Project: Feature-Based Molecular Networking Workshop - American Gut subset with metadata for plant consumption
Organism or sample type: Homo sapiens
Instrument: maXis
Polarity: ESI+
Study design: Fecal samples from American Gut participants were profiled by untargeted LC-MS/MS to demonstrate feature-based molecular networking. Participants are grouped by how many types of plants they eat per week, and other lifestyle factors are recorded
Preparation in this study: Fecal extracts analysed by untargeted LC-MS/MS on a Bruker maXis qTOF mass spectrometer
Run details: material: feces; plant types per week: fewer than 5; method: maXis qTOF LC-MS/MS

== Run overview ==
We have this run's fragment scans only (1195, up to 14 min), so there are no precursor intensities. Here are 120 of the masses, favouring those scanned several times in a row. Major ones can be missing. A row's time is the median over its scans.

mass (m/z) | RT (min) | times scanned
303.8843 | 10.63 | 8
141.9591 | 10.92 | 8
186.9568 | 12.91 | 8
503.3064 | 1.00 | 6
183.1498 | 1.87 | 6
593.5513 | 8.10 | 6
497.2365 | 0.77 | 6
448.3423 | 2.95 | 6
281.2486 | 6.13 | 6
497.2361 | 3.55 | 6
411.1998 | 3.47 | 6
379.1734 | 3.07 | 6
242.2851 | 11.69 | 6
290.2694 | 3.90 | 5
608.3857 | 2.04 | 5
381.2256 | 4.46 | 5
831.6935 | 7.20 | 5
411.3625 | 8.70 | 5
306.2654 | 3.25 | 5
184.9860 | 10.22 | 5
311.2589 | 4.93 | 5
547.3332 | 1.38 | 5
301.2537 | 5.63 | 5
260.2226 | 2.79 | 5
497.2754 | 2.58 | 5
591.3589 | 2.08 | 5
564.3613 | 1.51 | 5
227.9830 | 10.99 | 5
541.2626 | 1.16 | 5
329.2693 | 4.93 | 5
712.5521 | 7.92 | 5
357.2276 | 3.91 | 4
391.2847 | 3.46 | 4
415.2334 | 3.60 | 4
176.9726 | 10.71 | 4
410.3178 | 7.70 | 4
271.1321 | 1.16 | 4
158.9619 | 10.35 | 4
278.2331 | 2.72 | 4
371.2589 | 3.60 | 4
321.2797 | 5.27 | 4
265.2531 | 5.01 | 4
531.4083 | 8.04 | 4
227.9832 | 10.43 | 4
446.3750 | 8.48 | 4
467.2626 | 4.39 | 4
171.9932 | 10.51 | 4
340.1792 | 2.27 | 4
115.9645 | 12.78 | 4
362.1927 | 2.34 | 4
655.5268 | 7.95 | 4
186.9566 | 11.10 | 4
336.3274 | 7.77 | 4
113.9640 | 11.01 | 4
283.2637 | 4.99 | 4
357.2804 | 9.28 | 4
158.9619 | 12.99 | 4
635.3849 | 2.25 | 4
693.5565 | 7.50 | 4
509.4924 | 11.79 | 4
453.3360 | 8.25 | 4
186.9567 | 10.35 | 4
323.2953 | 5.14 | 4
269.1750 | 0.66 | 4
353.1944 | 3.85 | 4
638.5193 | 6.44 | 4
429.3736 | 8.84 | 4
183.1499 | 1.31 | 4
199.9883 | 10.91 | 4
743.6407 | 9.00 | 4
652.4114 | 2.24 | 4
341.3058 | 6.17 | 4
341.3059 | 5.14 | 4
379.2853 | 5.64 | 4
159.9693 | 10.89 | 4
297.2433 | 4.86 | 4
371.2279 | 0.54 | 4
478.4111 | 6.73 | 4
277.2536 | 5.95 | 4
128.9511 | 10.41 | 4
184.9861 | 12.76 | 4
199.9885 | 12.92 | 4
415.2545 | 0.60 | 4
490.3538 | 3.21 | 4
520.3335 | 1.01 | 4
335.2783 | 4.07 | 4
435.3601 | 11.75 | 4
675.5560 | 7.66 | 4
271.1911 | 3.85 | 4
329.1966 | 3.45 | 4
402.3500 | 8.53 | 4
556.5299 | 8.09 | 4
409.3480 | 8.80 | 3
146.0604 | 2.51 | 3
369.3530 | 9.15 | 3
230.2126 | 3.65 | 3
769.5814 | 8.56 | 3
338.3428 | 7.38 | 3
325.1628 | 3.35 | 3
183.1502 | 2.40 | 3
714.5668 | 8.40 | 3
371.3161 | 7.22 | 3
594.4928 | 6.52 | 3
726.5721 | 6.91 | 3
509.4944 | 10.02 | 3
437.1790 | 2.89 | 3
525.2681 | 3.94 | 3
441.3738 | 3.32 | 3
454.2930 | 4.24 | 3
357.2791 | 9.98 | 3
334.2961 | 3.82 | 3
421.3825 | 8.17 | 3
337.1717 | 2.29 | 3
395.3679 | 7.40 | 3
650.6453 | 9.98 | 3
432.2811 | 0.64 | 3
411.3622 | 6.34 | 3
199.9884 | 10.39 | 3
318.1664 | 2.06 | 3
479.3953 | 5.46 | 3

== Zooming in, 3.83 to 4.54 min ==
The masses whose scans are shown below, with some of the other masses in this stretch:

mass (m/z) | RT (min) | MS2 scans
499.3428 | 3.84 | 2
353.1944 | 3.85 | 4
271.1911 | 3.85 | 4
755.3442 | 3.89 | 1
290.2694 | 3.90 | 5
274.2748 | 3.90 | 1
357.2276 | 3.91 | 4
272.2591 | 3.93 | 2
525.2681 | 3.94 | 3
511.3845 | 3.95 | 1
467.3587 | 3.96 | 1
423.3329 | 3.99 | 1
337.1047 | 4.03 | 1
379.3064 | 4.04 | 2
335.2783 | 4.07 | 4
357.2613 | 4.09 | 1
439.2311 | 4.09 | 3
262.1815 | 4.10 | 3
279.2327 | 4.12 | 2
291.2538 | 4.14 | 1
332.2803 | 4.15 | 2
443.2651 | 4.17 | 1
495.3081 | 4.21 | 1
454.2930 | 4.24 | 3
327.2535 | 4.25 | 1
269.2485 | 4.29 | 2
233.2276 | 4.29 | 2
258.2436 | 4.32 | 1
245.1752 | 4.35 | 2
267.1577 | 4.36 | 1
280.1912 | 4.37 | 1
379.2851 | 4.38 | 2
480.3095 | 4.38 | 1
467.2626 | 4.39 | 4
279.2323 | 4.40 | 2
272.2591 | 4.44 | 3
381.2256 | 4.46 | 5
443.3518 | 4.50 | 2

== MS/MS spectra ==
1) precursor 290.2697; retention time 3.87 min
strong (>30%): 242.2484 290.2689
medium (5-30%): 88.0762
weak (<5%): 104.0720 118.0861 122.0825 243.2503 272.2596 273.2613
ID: Ion formula probably C16H36NO3+. (p = 0.50).
Candidates for C16H36NO3 [M]+, with the chance of each:
  dodecyl-hydroxy-bis(2-hydroxyethyl)azanium, CCCCCCCCCCCC[N+](O)(CCO)CCO: 43%
  not listed: 57%
Peak assignments:
  m/z 88.0762 C4H10NO+
  m/z 118.0861 C5H12NO2+ loss of C11H24O
  m/z 122.0825 C4H12NO3+ loss of C12H24
  m/z 242.2484 C15H32NO+ loss of CH4O2
  m/z 290.2689 C16H36NO3+ precursor

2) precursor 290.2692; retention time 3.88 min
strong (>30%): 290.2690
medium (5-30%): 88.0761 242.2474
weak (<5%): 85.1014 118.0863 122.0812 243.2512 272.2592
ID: Ion C16H36NO3+, likely [M+H]+ of C16H35NO3; structure open. (p = 0.81). Likely class: Organonitrogen compounds.
Candidates for C16H35NO3 [M+H]+, with the chance of each:
  N,N-bis(2-hydroxyethyl)dodecan-1-amine oxide, CCCCCCCCCCCC[N+]([O-])(CCO)CCO: 46%
  not listed: 54%
Peak assignments:
  m/z 88.0761 C4H10NO+
  m/z 118.0863 C5H12NO2+ loss of C11H24O
  m/z 122.0812 C4H12NO3+ loss of C12H24
  m/z 242.2474 C15H32NO+ loss of CH4O2
  m/z 272.2592 C16H34NO2+ loss of H2O
  m/z 290.2690 C16H36NO3+ precursor

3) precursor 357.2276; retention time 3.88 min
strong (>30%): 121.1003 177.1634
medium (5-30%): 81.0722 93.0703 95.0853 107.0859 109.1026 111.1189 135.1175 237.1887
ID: Ion C19H33O6+, likely [M+H]+ of C19H32O6; structure open. (p = 0.94).
Peak assignments:
  m/z 93.0703 C7H9+
  m/z 95.0853 C7H11+
  m/z 107.0859 C8H11+
  m/z 109.1026 C8H13+
  m/z 135.1175 C10H15+
  m/z 177.1634 C13H21+ loss of C6H12O6

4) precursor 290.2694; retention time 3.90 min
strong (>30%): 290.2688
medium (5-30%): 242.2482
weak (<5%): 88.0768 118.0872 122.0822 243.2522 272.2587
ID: Ion C16H36NO3+, likely [M+H]+ of C16H35NO3; structure open. (p = 0.81). Likely class: Organonitrogen compounds.
Candidates for C16H35NO3 [M+H]+, with the chance of each:
  N,N-bis(2-hydroxyethyl)dodecan-1-amine oxide, CCCCCCCCCCCC[N+]([O-])(CCO)CCO: 46%
  not listed: 54%
Peak assignments:
  m/z 88.0768 C4H10NO+
  m/z 118.0872 C5H12NO2+ loss of C11H24O
  m/z 122.0822 C4H12NO3+ loss of C12H24
  m/z 242.2482 C15H32NO+ loss of CH4O2
  m/z 272.2587 C16H34NO2+ loss of H2O
  m/z 290.2688 C16H36NO3+ precursor

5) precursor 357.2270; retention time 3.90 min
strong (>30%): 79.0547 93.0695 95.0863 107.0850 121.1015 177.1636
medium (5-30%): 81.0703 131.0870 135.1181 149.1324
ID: Ion C19H33O6+, likely [M+H]+ of C19H32O6; structure open. (p = 0.94).
Peak assignments:
  m/z 79.0547 C6H7+
  m/z 81.0703 C6H9+
  m/z 93.0695 C7H9+
  m/z 95.0863 C7H11+
  m/z 107.0850 C8H11+
  m/z 121.1015 C9H13+
  m/z 131.0870 C10H11+
  m/z 135.1181 C10H15+
  m/z 149.1324 C11H17+
  m/z 177.1636 C13H21+ loss of C6H12O6

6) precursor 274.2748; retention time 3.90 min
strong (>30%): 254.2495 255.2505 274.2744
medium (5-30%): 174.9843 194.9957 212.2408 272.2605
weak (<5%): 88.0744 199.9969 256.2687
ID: Ion formula probably C16H36NO2+. The call may need more than this one scan.

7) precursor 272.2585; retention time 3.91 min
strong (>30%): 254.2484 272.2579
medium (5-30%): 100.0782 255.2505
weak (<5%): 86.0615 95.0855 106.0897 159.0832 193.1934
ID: The ion is C16H34NO2+. Another ion of the same compound would help confirm this. (p = 0.93).
Peak assignments:
  m/z 254.2484 C16H32NO+ loss of H2O
  m/z 272.2579 C16H34NO2+ precursor

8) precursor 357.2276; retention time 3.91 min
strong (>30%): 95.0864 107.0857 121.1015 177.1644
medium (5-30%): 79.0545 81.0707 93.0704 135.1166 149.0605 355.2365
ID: Ion C19H33O6+, likely [M+H]+ of C19H32O6; structure open. This scan alone may not settle the call. (p = 0.92).
Peak assignments:
  m/z 79.0545 C6H7+
  m/z 81.0707 C6H9+
  m/z 93.0704 C7H9+
  m/z 95.0864 C7H11+
  m/z 107.0857 C8H11+
  m/z 121.1015 C9H13+
  m/z 135.1166 C10H15+
  m/z 149.0605 C9H9O2+
  m/z 177.1644 C13H21+ loss of C6H12O6

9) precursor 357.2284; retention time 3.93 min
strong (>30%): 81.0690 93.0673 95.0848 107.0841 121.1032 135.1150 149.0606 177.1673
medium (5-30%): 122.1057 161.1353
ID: Ion C19H33O6+, likely [M+H]+ of C19H32O6; structure open. Much of the strong signal is not assigned to this ion.

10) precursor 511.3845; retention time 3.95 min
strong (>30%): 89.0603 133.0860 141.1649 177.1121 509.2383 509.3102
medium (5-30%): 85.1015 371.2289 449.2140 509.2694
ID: Ion C26H55O9+, likely [M+H]+ of C26H54O9; structure open. (p = 0.91). Likely class: Organooxygen compounds.
Peak assignments:
  m/z 85.1015 C6H13+
  m/z 89.0603 C4H9O2+
  m/z 133.0860 C6H13O3+
  m/z 141.1649 C10H21+
  m/z 177.1121 C8H17O4+
  m/z 371.2289 C16H35O9+ loss of C10H20

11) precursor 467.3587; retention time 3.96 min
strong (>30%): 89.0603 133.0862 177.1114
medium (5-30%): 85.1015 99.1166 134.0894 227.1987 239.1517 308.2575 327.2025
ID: Ion C24H51O8+, likely [M+H]+ of C24H50O8; structure open. (p = 0.95). Likely class: Organooxygen compounds.
Candidates for C24H50O8 [M+H]+, with the chance of each:
  CCCCCCCCCCOCCOCCOCCOCCOCCOCCOCCO: 47%
  not listed: 53%
Peak assignments:
  m/z 85.1015 C6H13+
  m/z 89.0603 C4H9O2+
  m/z 99.1166 C7H15+
  m/z 133.0862 C6H13O3+
  m/z 177.1114 C8H17O4+
  m/z 327.2025 C14H31O8+ loss of C10H20

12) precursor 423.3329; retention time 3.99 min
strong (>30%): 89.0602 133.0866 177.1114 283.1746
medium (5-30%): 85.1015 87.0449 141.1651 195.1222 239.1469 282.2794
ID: Ion C22H47O7+, likely [M+H]+ of C22H46O7; structure open. (p = 0.95). Likely class: Organooxygen compounds.
Candidates for C22H46O7 [M+H]+, with the chance of each:
  CCCCCCCCCCOCCOCCOCCOCCOCCOCCO: 60%
  CCCCCC(CCC)COCCOCCOCCOCCOCCOCCO: 5%
  not listed: 35%
Peak assignments:
  m/z 85.1015 C6H13+
  m/z 87.0449 C4H7O2+
  m/z 89.0602 C4H9O2+
  m/z 133.0866 C6H13O3+
  m/z 141.1651 C10H21+
  m/z 177.1114 C8H17O4+
  m/z 195.1222 C8H19O5+
  m/z 283.1746 C12H27O7+ loss of C10H20

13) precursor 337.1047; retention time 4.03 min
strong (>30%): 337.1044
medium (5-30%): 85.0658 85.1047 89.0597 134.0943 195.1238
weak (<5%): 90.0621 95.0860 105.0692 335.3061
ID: Small ions: 95.0860 C7H11+, 89.0597 C4H9O2+, 85.0658 C5H9O+. No confident formula. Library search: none.

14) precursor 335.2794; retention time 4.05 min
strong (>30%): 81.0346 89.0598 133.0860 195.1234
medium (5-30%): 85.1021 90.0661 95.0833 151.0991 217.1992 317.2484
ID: [M+H]+ of C18H38O5; a weak lead is 2-[2-[2-(2-decoxyethoxy)ethoxy]ethoxy]ethanol, CCCCCCCCCCOCCOCCOCCOCCO or something close to it. (p = 0.52). Likely class: Organooxygen compounds.
Peak assignments:
  m/z 81.0346 C5H5O+
  m/z 85.1021 C6H13+
  m/z 195.1234 C8H19O5+ loss of C10H20

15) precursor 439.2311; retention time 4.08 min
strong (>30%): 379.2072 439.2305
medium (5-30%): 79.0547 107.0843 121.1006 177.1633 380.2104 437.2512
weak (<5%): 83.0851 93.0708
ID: Ion C21H36NaO8+, likely [M+Na]+ of C21H36O8; structure open. (p = 0.93). Likely class: Carboxylic acids and derivatives.
Peak assignments:
  m/z 79.0547 C6H7+
  m/z 83.0851 C6H11+
  m/z 93.0708 C7H9+
  m/z 121.1006 C9H13+
  m/z 177.1633 C13H21+
  m/z 379.2072 C19H32NaO6+ loss of C2H4O2
  m/z 439.2305 C21H36NaO8+ precursor

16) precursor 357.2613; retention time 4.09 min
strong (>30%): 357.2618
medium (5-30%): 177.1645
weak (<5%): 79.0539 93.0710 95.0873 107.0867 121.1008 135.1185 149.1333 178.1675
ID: Appears at about the same time as scan 14, and together they fit one molecule, C18H38O5, as [M+H]+ there and [M+Na]+ here. Going by this scan only: Small ions: 149.1333 C11H17+, 107.0867 C8H11+, 93.0710 C7H9+, 79.0539 C6H7+. Formula candidates: C20H37O5+, score 0.20. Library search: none.

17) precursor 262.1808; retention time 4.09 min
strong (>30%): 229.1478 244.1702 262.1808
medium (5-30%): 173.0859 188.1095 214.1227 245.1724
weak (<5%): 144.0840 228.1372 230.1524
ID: Ion formula probably C16H24NO2+. This scan alone may not settle the call. (p = 0.89).
Candidates for C16H23NO2 [M+H]+, with the chance of each:
  Cc1c(C(O)C(C)C)cc2c(c1C)NC(=O)C2(C)C: 4%
  COc1ccc2c(c1)C1(C)CCN(C)C(C2)C1(C)O: 3%
  5-(1-hydroxybutyl)-3,3,6,7-tetramethyl-1H-indol-2-one, CCCC(O)c1cc2c(c(C)c1C)NC(=O)C2(C)C: 3%
  not listed: 90%
Peak assignments:
  m/z 214.1227 C14H16NO+
  m/z 229.1478 C15H19NO+•
  m/z 244.1702 C16H22NO+ loss of H2O
  m/z 262.1808 C16H24NO2+ precursor

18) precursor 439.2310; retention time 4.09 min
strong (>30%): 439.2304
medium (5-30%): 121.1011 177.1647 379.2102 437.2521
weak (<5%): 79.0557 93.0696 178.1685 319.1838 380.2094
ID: Ion C21H36NaO8+, likely [M+Na]+ of C21H36O8; structure open. (p = 0.96). Likely class: Carboxylic acids and derivatives.
Peak assignments:
  m/z 93.0696 C7H9+
  m/z 121.1011 C9H13+
  m/z 177.1647 C13H21+
  m/z 379.2102 C19H32NaO6+ loss of C2H4O2
  m/z 439.2304 C21H36NaO8+ precursor

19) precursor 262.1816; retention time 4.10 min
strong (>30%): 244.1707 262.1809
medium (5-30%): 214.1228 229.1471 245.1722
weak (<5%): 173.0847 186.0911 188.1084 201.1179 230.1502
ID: Ion C16H24NO2+, likely [M+H]+ of C16H23NO2; structure open. (p = 0.93).
Peak assignments:
  m/z 188.1084 C12H14NO+ loss of C4H10O
  m/z 214.1228 C14H16NO+
  m/z 229.1471 C15H19NO+•
  m/z 244.1707 C16H22NO+ loss of H2O
  m/z 262.1809 C16H24NO2+ precursor

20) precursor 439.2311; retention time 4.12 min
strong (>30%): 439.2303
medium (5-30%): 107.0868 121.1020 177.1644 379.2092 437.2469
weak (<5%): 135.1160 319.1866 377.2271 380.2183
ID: Ion C21H36NaO8+, likely [M+Na]+ of C21H36O8; structure open. (p = 0.95). Likely class: Carboxylic acids and derivatives.
Peak assignments:
  m/z 107.0868 C8H11+
  m/z 121.1020 C9H13+
  m/z 135.1160 C10H15+
  m/z 177.1644 C13H21+
  m/z 319.1866 C17H28NaO4+ loss of C4H8O4
  m/z 379.2092 C19H32NaO6+ loss of C2H4O2
  m/z 439.2303 C21H36NaO8+ precursor

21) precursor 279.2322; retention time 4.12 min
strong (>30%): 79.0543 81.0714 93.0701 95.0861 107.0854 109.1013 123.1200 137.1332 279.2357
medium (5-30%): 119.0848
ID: Small ions: 137.1332 C10H17+, 109.1013 C8H13+, 107.0854 C8H11+, 95.0861 C7H11+, 93.0701 C7H9+, 79.0543 C6H7+. No confident formula. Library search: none.

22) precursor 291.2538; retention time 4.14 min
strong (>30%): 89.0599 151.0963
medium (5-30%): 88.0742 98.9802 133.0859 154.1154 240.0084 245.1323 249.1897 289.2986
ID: Ion C16H35O4+, likely [M+H]+ of C16H34O4; structure open. (p = 0.75). Likely class: Organooxygen compounds.
Candidates for C16H34O4 [M+H]+, with the chance of each:
  2-[2-(2-decoxyethoxy)ethoxy]ethanol, CCCCCCCCCCOCCOCCOCCO: 16%
  2-[2-[2-(7-methylnonoxy)ethoxy]ethoxy]ethanol, CCC(C)CCCCCCOCCOCCOCCO: 10%
  2-[2-[2-(8-methylnonoxy)ethoxy]ethoxy]ethanol, CC(C)CCCCCCCOCCOCCOCCO: 9%
  2-[2-[2-(3-methylnonoxy)ethoxy]ethoxy]ethanol, CCCCCCC(C)CCOCCOCCOCCO: 5%
  2-[2-[2-(4-methylnonoxy)ethoxy]ethoxy]ethanol, CCCCCC(C)CCCOCCOCCOCCO: 4%
  not listed: 56%
Peak assignments:
  m/z 151.0963 C6H15O4+ loss of C10H20

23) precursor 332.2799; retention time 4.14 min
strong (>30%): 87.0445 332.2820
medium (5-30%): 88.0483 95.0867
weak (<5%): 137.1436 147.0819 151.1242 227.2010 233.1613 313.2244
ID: Ion formula probably C18H38NO4+. (p = 0.83).
Peak assignments:
  m/z 87.0445 C4H7O2+
  m/z 95.0867 C7H11+
  m/z 332.2820 C18H38NO4+ precursor

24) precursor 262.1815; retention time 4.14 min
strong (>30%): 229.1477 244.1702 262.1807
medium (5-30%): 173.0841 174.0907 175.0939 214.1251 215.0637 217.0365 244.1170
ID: The ion is C16H24NO2+. (p = 0.90).
Candidates for C16H23NO2 [M+H]+, with the chance of each:
  Cc1c(C(O)C(C)C)cc2c(c1C)NC(=O)C2(C)C: 5%
  COc1ccc2c(c1)C1(C)CCN(C)C(C2)C1(C)O: 3%
  5-(1-hydroxybutyl)-3,3,6,7-tetramethyl-1H-indol-2-one, CCCC(O)c1cc2c(c(C)c1C)NC(=O)C2(C)C: 3%
  not listed: 89%
Peak assignments:
  m/z 173.0841 C11H11NO+•
  m/z 174.0907 C11H12NO+ loss of C5H12O
  m/z 229.1477 C15H19NO+•
  m/z 244.1702 C16H22NO+ loss of H2O
  m/z 262.1807 C16H24NO2+ precursor

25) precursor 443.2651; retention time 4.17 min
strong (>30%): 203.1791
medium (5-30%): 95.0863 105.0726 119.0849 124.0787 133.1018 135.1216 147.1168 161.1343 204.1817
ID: Ion formula probably C23H39O8+. (p = 0.56).
Candidates for C23H38O8 [M+H]+, with the chance of each:
  Cochliobolin E, CC(=O)OCC1C2C(COC3OC(CO)C(O)C(O)C3O)=C(C)C1(C)CCC2C(C)C: 11%
  not listed: 89%
Peak assignments:
  m/z 95.0863 C7H11+
  m/z 119.0849 C9H11+
  m/z 133.1018 C10H13+
  m/z 147.1168 C11H15+
  m/z 203.1791 C15H23+

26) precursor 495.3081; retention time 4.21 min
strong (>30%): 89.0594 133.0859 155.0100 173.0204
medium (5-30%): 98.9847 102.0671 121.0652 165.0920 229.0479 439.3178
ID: Ion formula probably C24H48O8P+. (p = 0.59). Likely class: Glycerophospholipids.
Peak assignments:
  m/z 89.0594 C4H9O2+
  m/z 98.9847 H4O4P+
  m/z 121.0652 C8H9O+
  m/z 133.0859 C6H13O3+
  m/z 155.0100 C3H8O5P+
  m/z 165.0920 C10H13O2+
  m/z 173.0204 C3H10O6P+
  m/z 229.0479 C6H14O7P+
  m/z 439.3178 C22H48O6P+ loss of C2O2

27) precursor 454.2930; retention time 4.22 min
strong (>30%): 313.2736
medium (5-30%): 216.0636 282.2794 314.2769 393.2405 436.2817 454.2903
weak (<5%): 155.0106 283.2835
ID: Level 3: LPE 16:0 | C21H44NO7P | [M+H]+. Branching and the place of the chain on the backbone are not determined.
Peak assignments:
  m/z 216.0636 C5H15NO6P+
  m/z 282.2794 C18H36NO+ loss of C3H9O6P
  m/z 313.2736 C19H37O3+ loss of C2H8NO4P
  m/z 393.2405 C19H38O6P+ loss of C2H7NO
  m/z 436.2817 C21H43NO6P+ loss of H2O
  m/z 454.2903 C21H45NO7P+ precursor

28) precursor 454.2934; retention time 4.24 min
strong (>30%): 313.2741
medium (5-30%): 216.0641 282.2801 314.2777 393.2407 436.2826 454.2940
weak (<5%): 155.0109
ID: Lipid: LPE 16:0 (C21H44NO7P, [M+H]+).
Peak assignments:
  m/z 216.0641 C5H15NO6P+
  m/z 282.2801 C18H36NO+ loss of C3H9O6P
  m/z 313.2741 C19H37O3+ loss of C2H8NO4P
  m/z 393.2407 C19H38O6P+ loss of C2H7NO
  m/z 436.2826 C21H43NO6P+ loss of H2O
  m/z 454.2940 C21H45NO7P+ precursor

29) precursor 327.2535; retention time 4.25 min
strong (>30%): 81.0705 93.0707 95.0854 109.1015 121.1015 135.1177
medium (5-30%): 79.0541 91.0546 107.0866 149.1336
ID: Ion C19H35O4+, likely [M+H]+ of C19H34O4; structure open. (p = 0.82). Likely class: Fatty Acyls.
Peak assignments:
  m/z 79.0541 C6H7+
  m/z 81.0705 C6H9+
  m/z 91.0546 C7H7+
  m/z 93.0707 C7H9+
  m/z 95.0854 C7H11+
  m/z 107.0866 C8H11+
  m/z 109.1015 C8H13+
  m/z 121.1015 C9H13+
  m/z 135.1177 C10H15+ loss of C9H20O4
  m/z 149.1336 C11H17+ loss of C8H18O4

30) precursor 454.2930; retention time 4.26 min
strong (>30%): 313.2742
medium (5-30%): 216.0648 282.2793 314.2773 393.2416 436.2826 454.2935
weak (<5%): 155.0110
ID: Fragments are those of a lysophosphatidylethanolamine. Mass fits LPE 16:0, C21H44NO7P, as [M+H]+. The spectrum gives chain length, not branching or attachment site.
Peak assignments:
  m/z 282.2793 C18H36NO+ loss of C3H9O6P
  m/z 313.2742 C19H37O3+ loss of C2H8NO4P
  m/z 393.2416 C19H38O6P+ loss of C2H7NO
  m/z 436.2826 C21H43NO6P+ loss of H2O
  m/z 454.2935 C21H45NO7P+ precursor

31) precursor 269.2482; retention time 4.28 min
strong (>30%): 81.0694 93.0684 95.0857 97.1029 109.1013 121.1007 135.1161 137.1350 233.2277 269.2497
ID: The ion is C17H33O2+. (p = 1.00).
Peak assignments:
  m/z 81.0694 C6H9+ loss of C11H24O2
  m/z 95.0857 C7H11+ loss of C10H22O2
  m/z 109.1013 C8H13+ loss of C9H20O2
  m/z 121.1007 C9H13+
  m/z 135.1161 C10H15+
  m/z 233.2277 C17H29+ loss of 2 H2O
  m/z 269.2497 C17H33O2+ precursor

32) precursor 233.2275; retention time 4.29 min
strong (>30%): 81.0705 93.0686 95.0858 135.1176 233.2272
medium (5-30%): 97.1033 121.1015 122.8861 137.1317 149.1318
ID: The ion is C17H29+. (p = 1.00).
Candidates for C17H30O [M+H-H2O]+, with the chance of each:
  heptadeca-7,9,12-trien-6-ol, CCCCC=CCC=CC=CC(O)CCCCC: 7%
  C=CCCCCCC(O)C=CC=CCCCCC (in silico): 4%
  not listed: 89%
Peak assignments:
  m/z 81.0705 C6H9+ loss of C11H20
  m/z 95.0858 C7H11+ loss of C10H18
  m/z 121.1015 C9H13+ loss of C8H16
  m/z 135.1176 C10H15+ loss of C7H14
  m/z 137.1317 C10H17+ loss of C7H12
  m/z 149.1318 C11H17+ loss of C6H12
  m/z 233.2272 C17H29+ precursor

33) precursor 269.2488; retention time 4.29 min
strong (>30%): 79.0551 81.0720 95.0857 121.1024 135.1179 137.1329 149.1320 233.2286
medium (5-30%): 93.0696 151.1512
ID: The ion is C17H33O2+. (p = 1.00).
Peak assignments:
  m/z 79.0551 C6H7+
  m/z 93.0696 C7H9+
  m/z 95.0857 C7H11+ loss of C10H22O2
  m/z 121.1024 C9H13+
  m/z 135.1179 C10H15+
  m/z 137.1329 C10H17+ loss of C7H16O2
  m/z 233.2286 C17H29+ loss of 2 H2O

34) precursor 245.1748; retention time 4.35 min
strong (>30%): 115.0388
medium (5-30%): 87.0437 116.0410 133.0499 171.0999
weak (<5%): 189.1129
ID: Ion C13H25O4+, likely [M+H]+ of C13H24O4; structure open. (p = 0.99).
Candidates for C13H24O4 [M+H]+, with the chance of each:
  dibutyl pentanedioate, CCCCOC(=O)CCCC(=O)OCCCC: 11%
  bis(2-methylpropyl) pentanedioate, CC(C)COC(=O)CCCC(=O)OCC(C)C: 9%
  dibutyl 2-methylbutanedioate, CCCCOC(=O)CC(C)C(=O)OCCCC: 6%
  not listed: 74%
Peak assignments:
  m/z 87.0437 C4H7O2+ loss of C9H18O2
  m/z 115.0388 C5H7O3+ loss of C8H18O
  m/z 133.0499 C5H9O4+ loss of C8H16

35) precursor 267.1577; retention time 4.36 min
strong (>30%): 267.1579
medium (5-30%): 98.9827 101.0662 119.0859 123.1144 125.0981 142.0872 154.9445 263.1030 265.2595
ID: Comes out with scan 34, and the two masses fit one molecule, C13H24O4, as [M+H]+ there and [M+Na]+ here. The ion is then C13H24NaO4+.

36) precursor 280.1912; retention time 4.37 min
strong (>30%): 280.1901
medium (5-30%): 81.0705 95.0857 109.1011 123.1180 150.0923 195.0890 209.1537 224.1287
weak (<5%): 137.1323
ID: The ion is C16H26NO3+. (p = 0.99).
Peak assignments:
  m/z 81.0705 C6H9+ loss of C10H17NO3
  m/z 95.0857 C7H11+ loss of C9H15NO3
  m/z 109.1011 C8H13+ loss of C8H13NO3
  m/z 123.1180 C9H15+ loss of C7H11NO3
  m/z 137.1323 C10H17+ loss of C6H9NO3
  m/z 150.0923 C9H12NO+ loss of C7H14O2
  m/z 195.0890 C10H13NO3+•
  m/z 209.1537 C13H21O2+ loss of C3H5NO
  m/z 224.1287 C12H18NO3+ loss of C4H8
  m/z 280.1901 C16H26NO3+ precursor

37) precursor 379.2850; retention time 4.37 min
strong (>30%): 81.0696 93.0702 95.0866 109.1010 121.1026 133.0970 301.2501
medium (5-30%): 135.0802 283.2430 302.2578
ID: Ion formula probably C23H39O4+.

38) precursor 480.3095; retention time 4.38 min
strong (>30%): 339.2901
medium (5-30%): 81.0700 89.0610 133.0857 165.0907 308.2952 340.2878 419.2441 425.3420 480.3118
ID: lysophosphatidylethanolamine; LPE 18:1; C23H46NO7P; [M+H]+.
Peak assignments:
  m/z 81.0700 C6H9+
  m/z 89.0610 C4H9O2+
  m/z 133.0857 C6H13O3+
  m/z 165.0907 C10H13O2+
  m/z 308.2952 C20H38NO+ loss of C3H9O6P
  m/z 339.2901 C21H39O3+ loss of C2H8NO4P
  m/z 340.2878 C20H38NO3+ loss of C3H9O4P
  m/z 480.3118 C23H47NO7P+ precursor

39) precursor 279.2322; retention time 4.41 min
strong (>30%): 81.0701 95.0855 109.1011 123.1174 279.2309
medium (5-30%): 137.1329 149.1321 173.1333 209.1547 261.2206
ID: C18H30O2, [M+H]+: FA 18:3 or an isomer (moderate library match). Compound class: fatty acid.
Peak assignments:
  m/z 81.0701 C6H9+ loss of C12H22O2
  m/z 95.0855 C7H11+ loss of C11H20O2
  m/z 109.1011 C8H13+ loss of C10H18O2
  m/z 123.1174 C9H15+ loss of C9H16O2
  m/z 137.1329 C10H17+ loss of C8H14O2
  m/z 149.1321 C11H17+ loss of C7H14O2
  m/z 209.1547 C13H21O2+ loss of C5H10
  m/z 261.2206 C18H29O+ loss of H2O
  m/z 279.2309 C18H31O2+ precursor

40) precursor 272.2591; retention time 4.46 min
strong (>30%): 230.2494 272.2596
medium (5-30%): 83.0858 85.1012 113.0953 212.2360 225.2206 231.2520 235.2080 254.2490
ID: Ion C16H34NO2+, likely [M+H]+ of C16H33NO2; structure open. (p = 0.96).
Candidates for C16H33NO2 [M+H]+, with the chance of each:
  N-dodecyl-N-(2-hydroxyethyl)acetamide, CCCCCCCCCCCCN(CCO)C(C)=O: 16%
  CC(=O)NCCCCCCCCCCCCCCO (in silico): 4%
  not listed: 80%
Peak assignments:
  m/z 83.0858 C6H11+ loss of C10H23NO2
  m/z 85.1012 C6H13+ loss of C10H21NO2
  m/z 113.0953 C7H13O+ loss of C9H21NO
  m/z 225.2206 C15H29O+ loss of CH5NO
  m/z 230.2494 C14H32NO+ loss of C2H2O
  m/z 254.2490 C16H32NO+ loss of H2O
  m/z 272.2596 C16H34NO2+ precursor

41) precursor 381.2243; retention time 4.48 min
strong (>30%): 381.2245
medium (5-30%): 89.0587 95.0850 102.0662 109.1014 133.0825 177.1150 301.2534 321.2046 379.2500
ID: Ion formula probably C19H34NaO6+. This scan alone may not settle the call.

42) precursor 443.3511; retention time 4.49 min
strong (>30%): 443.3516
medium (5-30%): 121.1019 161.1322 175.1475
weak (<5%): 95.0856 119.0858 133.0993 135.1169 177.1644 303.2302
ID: The ion is C29H47O3+. This scan alone may not settle the call. (p = 0.95).
Peak assignments:
  m/z 95.0856 C7H11+
  m/z 119.0858 C9H11+
  m/z 121.1019 C9H13+
  m/z 135.1169 C10H15+
  m/z 161.1322 C12H17+
  m/z 175.1475 C13H19+
  m/z 177.1644 C13H21+
  m/z 443.3516 C29H47O3+ precursor

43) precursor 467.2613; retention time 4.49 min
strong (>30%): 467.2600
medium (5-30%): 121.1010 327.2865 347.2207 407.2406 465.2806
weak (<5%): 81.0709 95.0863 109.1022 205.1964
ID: Ion C23H40NaO8+, likely [M+Na]+ of C23H40O8; structure open. (p = 0.91).
Peak assignments:
  m/z 81.0709 C6H9+
  m/z 95.0863 C7H11+
  m/z 109.1022 C8H13+
  m/z 121.1010 C9H13+
  m/z 205.1964 C15H25+
  m/z 407.2406 C21H36NaO6+ loss of C2H4O2
  m/z 467.2600 C23H40NaO8+ precursor

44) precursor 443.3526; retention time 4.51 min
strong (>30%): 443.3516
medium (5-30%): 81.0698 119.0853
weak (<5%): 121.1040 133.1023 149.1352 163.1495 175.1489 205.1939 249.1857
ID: The ion is C29H47O3+. (p = 0.97).
Peak assignments:
  m/z 81.0698 C6H9+
  m/z 119.0853 C9H11+
  m/z 133.1023 C10H13+
  m/z 163.1495 C12H19+
  m/z 175.1489 C13H19+
  m/z 249.1857 C16H25O2+ loss of C13H22O
  m/z 443.3516 C29H47O3+ precursor

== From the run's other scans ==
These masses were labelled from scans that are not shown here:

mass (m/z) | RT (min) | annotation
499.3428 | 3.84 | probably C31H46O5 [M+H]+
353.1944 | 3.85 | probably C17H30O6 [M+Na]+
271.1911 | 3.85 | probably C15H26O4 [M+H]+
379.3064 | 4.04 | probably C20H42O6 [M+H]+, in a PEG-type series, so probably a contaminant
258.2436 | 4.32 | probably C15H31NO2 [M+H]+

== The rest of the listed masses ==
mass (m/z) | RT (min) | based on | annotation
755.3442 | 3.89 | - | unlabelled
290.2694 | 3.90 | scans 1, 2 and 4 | probably C16H35NO3 [M+H]+
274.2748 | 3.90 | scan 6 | tentatively C16H36NO2+
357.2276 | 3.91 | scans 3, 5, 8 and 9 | probably C19H32O6 [M+H]+
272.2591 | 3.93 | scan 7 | probably C16H34NO2+
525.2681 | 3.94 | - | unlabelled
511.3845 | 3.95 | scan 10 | probably C26H54O9 [M+H]+, in a PEG-type series, so probably a contaminant
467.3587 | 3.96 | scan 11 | probably C24H50O8 [M+H]+, in a PEG-type series, so probably a contaminant
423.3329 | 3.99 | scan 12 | probably C22H46O7 [M+H]+, in a PEG-type series, so probably a contaminant
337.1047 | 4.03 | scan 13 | unlabelled
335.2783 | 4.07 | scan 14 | tentatively 2-[2-[2-(2-decoxyethoxy)ethoxy]ethoxy]ethanol or an isomer, C18H38O5 [M+H]+, usually a lab contaminant
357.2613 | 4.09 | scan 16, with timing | probably [M+Na]+ of the molecule that gives 335.2783 (C18H38O5), usually a lab contaminant
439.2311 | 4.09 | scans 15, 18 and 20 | probably C21H36O8 [M+Na]+
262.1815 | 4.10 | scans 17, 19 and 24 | probably C16H23NO2 [M+H]+
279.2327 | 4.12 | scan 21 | unlabelled
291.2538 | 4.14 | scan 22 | probably C16H34O4 [M+H]+, in a PEG-type series, so probably a contaminant
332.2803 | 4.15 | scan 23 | tentatively C18H38NO4+
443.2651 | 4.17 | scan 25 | tentatively C23H39O8+
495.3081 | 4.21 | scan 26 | tentatively C24H48O8P+
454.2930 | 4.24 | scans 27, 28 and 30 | LPE 16:0, C21H44NO7P [M+H]+
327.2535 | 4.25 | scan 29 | probably C19H34O4 [M+H]+
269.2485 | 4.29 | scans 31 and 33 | C17H33O2+
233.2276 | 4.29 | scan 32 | C17H29+
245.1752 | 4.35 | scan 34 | probably C13H24O4 [M+H]+
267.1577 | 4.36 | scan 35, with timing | probably [M+Na]+ of the molecule that gives 245.1752 (C13H24O4)
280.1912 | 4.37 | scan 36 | C16H26NO3+
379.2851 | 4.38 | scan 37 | tentatively C23H39O4+
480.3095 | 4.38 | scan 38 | LPE 18:1, C23H46NO7P [M+H]+
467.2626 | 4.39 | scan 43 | probably C23H40O8 [M+Na]+
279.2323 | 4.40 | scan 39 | tentatively FA 18:3 or an isomer, C18H30O2 [M+H]+
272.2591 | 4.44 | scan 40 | probably C16H33NO2 [M+H]+
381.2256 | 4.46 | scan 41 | tentatively C19H34NaO6+
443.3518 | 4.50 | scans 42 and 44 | probably C29H47O3+

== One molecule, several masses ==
- At 4.07 min, 2 masses probably come from one molecule, tentatively 2-[2-[2-(2-decoxyethoxy)ethoxy]ethoxy]ethanol or an isomer (C18H38O5), usually a lab contaminant: 335.2783 [M+H]+ and 357.2613 [M+Na]+.
- At 4.35 min, 2 masses probably come from one molecule, C13H24O4: 245.1752 [M+H]+ and 267.1577 [M+Na]+.